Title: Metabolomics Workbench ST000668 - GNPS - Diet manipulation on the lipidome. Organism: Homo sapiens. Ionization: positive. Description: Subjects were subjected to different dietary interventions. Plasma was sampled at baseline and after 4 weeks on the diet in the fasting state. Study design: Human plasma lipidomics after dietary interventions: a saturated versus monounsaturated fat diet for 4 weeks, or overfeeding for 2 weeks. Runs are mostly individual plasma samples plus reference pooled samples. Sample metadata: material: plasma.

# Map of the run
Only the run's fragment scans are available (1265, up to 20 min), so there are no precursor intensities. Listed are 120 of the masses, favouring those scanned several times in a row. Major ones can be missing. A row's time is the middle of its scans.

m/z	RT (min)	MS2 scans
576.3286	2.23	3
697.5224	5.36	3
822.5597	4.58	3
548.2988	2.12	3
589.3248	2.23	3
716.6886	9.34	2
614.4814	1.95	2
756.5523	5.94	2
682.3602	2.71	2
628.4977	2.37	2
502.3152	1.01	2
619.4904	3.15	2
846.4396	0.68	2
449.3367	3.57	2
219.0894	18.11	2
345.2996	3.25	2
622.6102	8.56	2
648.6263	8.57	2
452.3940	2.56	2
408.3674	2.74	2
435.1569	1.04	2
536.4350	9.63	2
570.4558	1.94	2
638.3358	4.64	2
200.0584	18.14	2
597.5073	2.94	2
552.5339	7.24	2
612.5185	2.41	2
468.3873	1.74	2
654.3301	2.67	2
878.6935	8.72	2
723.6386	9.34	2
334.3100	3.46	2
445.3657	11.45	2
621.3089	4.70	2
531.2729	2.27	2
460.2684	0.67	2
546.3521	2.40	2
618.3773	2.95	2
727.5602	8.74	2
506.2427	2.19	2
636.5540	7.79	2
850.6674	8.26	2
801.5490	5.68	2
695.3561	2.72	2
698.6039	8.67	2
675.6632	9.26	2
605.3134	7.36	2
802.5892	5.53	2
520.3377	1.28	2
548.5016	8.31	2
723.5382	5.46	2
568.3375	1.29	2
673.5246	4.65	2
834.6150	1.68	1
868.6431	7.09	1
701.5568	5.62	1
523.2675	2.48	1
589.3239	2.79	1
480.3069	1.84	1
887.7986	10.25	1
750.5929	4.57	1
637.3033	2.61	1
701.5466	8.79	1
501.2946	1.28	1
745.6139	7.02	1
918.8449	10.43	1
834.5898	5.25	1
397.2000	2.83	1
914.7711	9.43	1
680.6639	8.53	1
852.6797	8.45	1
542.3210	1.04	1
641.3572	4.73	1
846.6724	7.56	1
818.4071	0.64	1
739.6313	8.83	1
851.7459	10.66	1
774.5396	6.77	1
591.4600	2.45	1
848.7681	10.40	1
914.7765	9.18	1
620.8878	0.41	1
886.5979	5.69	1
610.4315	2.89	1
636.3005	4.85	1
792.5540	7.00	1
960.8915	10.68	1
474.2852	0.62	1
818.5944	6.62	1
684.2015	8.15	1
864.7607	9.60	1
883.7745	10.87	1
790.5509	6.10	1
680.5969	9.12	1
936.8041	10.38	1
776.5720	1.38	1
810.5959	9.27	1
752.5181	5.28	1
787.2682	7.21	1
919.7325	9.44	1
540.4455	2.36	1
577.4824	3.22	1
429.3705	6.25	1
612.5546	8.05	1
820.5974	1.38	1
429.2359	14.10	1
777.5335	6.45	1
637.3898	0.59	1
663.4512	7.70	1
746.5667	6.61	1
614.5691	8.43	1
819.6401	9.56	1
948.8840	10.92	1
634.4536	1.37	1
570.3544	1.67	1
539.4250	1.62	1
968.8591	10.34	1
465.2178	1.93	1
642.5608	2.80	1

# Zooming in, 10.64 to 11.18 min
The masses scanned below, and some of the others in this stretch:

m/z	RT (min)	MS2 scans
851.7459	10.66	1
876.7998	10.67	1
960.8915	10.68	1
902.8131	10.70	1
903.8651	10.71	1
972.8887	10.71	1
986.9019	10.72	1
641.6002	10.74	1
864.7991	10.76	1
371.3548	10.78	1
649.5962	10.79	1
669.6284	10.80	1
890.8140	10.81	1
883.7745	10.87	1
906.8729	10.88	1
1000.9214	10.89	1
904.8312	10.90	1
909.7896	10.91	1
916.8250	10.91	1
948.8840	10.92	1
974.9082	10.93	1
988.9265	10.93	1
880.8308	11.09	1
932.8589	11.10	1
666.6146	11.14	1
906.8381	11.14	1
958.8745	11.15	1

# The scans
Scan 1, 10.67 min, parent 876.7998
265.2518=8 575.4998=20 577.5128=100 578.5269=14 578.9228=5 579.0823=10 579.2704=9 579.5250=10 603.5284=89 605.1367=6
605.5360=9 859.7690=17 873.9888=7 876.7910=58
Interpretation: [M+NH4]+ of TG 52:2, C55H102O6 (rule-based lipid annotation).
Peaks: m/z 876.7910 precursor | m/z 859.7690 C55H103O6+ (loss of NH3) | m/z 575.4998 C37H67O4+ | m/z 265.2518 C18H33O+

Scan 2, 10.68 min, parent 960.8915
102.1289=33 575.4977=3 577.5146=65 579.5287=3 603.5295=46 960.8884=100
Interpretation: C61H118NO6+; most likely C61H114O6 as [M+NH4]+. No structure assigned.

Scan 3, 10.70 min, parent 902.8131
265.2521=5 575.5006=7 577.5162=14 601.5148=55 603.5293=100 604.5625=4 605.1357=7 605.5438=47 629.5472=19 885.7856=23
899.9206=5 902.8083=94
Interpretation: Level 3: TG 54:3 | C57H104O6 | [M+NH4]+. Sum composition; the individual chains are not resolved.
Peaks: m/z 902.8083 precursor | m/z 885.7856 C57H105O6+ (loss of NH3) | m/z 629.5472 C41H73O4+ | m/z 604.5625 C39H74NO3+ | m/z 601.5148 C39H69O4+ | m/z 577.5162 C37H69O4+ | m/z 575.5006 C37H67O4+ | m/z 265.2521 C18H33O+

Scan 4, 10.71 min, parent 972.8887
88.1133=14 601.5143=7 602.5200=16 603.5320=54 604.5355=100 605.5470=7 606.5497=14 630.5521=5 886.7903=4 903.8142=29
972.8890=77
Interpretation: Ion formula probably C62H118NO6+.

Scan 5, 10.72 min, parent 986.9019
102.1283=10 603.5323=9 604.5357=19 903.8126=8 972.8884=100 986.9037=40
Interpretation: Ion formula probably C63H120NO6+. A better scan would help confirm this.
Peaks: m/z 986.9037 precursor | m/z 972.8884 C62H118NO6+ (loss of CH2) | m/z 603.5323 C39H71O4+

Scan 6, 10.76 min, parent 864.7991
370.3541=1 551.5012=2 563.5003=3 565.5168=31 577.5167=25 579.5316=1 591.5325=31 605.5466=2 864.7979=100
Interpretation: Lipid: TG 51:1 (C54H102O6, [M+NH4]+).
Peaks: m/z 864.7979 precursor | m/z 605.5466 C39H73O4+ | m/z 591.5325 C38H71O4+ | m/z 579.5316 C37H71O4+ | m/z 577.5167 C37H69O4+ | m/z 565.5168 C36H69O4+ | m/z 563.5003 C36H67O4+ | m/z 551.5012 C35H67O4+

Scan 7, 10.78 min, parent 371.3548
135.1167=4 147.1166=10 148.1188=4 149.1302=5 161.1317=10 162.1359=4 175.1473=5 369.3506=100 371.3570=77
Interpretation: By mass alone: 161.1317 C12H17+, 147.1166 C11H15+. Formula: undetermined. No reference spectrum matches.

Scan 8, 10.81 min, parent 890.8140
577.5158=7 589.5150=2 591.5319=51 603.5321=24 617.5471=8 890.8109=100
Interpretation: Lipid: TG 53:2 (C56H104O6, [M+NH4]+).
Peaks: m/z 890.8109 precursor | m/z 617.5471 C40H73O4+ | m/z 603.5321 C39H71O4+ | m/z 591.5319 C38H71O4+ | m/z 589.5150 C38H69O4+ | m/z 577.5158 C37H69O4+

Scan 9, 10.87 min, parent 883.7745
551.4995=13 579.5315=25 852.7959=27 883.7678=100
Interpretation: Ion formula probably C55H104NaO6+. Another ion of the same compound would help confirm this.

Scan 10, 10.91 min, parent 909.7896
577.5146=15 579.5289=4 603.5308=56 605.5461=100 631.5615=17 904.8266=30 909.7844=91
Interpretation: Ion formula probably C57H106NaO6+.
Peaks: m/z 909.7844 precursor | m/z 579.5289 C35H72NaO4+ | m/z 577.5146 C35H70NaO4+

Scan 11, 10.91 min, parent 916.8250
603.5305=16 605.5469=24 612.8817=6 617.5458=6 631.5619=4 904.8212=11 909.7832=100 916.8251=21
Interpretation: The ion is C58H110NO6+. A better scan would help confirm this. Much of the strong signal is not assigned to this ion.

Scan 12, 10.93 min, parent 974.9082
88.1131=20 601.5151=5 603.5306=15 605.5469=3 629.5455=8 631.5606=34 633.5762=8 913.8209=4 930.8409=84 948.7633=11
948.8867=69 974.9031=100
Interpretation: Ion formula probably C62H120NO6+. A better scan would help confirm this.

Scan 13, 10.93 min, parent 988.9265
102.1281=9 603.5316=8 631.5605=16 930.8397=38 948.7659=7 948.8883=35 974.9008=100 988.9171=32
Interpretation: The ion is C63H122NO6+. A better scan would help confirm this.

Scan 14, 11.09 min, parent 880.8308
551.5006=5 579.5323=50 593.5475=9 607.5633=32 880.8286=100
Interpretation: Lipid: TG 52:0 (C55H106O6, [M+NH4]+).
Peaks: m/z 880.8286 precursor | m/z 607.5633 C39H75O4+ | m/z 593.5475 C38H73O4+ | m/z 579.5323 C37H71O4+ | m/z 551.5006 C35H67O4+

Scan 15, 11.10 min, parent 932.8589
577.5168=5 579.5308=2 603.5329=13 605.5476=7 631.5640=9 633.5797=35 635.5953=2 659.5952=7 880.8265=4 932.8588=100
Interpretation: triacylglycerol; TG 56:2; C59H110O6; [M+NH4]+.
Peaks: m/z 932.8588 precursor | m/z 880.8265 C55H110NO6+ (loss of C4H4) | m/z 659.5952 C43H79O4+ | m/z 635.5953 C41H79O4+ | m/z 633.5797 C41H77O4+ | m/z 631.5640 C41H75O4+ | m/z 605.5476 C39H73O4+ | m/z 603.5329 C39H71O4+ | m/z 579.5308 C37H71O4+ | m/z 577.5168 C37H69O4+

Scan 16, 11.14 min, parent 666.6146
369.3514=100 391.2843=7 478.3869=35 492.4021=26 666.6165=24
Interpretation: Lipid: CE 18:2 (C45H76O2, [M+NH4]+).
Peaks: m/z 666.6165 precursor | m/z 369.3514 C27H45+

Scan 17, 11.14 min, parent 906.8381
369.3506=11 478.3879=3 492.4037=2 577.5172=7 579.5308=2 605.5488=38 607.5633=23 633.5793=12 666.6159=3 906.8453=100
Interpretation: C57H112NO6+; most likely C57H108O6 as [M+NH4]+. No structure assigned. Class: Glycerolipids.
Peaks: m/z 906.8453 precursor | m/z 633.5793 C41H77O4+ | m/z 607.5633 C39H75O4+ | m/z 605.5488 C39H73O4+ | m/z 579.5308 C37H71O4+ | m/z 577.5172 C37H69O4+ | m/z 492.4037 C30H54NO4+ | m/z 478.3879 C29H52NO4+ | m/z 369.3506 C27H45+

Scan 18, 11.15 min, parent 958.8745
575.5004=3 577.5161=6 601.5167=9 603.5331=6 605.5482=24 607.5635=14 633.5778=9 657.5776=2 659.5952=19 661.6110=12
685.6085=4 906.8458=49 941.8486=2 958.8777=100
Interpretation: The ion is C61H116NO6+. Class: Glycerolipids.
Peaks: m/z 958.8777 precursor | m/z 941.8486 C61H113O6+ (loss of NH3) | m/z 906.8458 C57H112NO6+ (loss of C4H4) | m/z 685.6085 C45H81O4+ | m/z 661.6110 C43H81O4+ | m/z 659.5952 C43H79O4+ | m/z 657.5776 C43H77O4+ | m/z 633.5778 C41H77O4+ | m/z 607.5635 C39H75O4+ | m/z 605.5482 C39H73O4+ | m/z 603.5331 C39H71O4+ | m/z 601.5167 C39H69O4+ | m/z 577.5161 C37H69O4+ | m/z 575.5004 C37H67O4+

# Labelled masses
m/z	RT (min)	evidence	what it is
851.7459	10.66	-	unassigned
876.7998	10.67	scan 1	TG 52:2, C55H102O6 [M+NH4]+
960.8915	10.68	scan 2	probably C61H114O6 [M+NH4]+
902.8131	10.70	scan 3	TG 54:3, C57H104O6 [M+NH4]+
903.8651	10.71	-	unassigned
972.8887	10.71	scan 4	tentatively C62H118NO6+
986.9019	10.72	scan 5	tentatively C63H120NO6+
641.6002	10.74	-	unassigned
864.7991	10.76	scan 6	TG 51:1, C54H102O6 [M+NH4]+
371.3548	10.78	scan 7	unassigned
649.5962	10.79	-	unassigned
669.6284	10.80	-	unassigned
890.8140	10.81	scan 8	TG 53:2, C56H104O6 [M+NH4]+
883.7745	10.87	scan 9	tentatively C55H104NaO6+
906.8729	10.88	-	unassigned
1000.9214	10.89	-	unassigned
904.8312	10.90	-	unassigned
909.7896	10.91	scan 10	tentatively C57H106NaO6+
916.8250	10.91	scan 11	probably C58H110NO6+ (the spectrum may be mixed)
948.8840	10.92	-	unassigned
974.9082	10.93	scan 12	tentatively C62H120NO6+
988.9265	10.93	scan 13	probably C63H122NO6+
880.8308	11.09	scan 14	TG 52:0, C55H106O6 [M+NH4]+
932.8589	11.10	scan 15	TG 56:2, C59H110O6 [M+NH4]+
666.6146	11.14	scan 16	CE 18:2, C45H76O2 [M+NH4]+
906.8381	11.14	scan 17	probably C57H108O6 [M+NH4]+
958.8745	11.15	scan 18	C61H116NO6+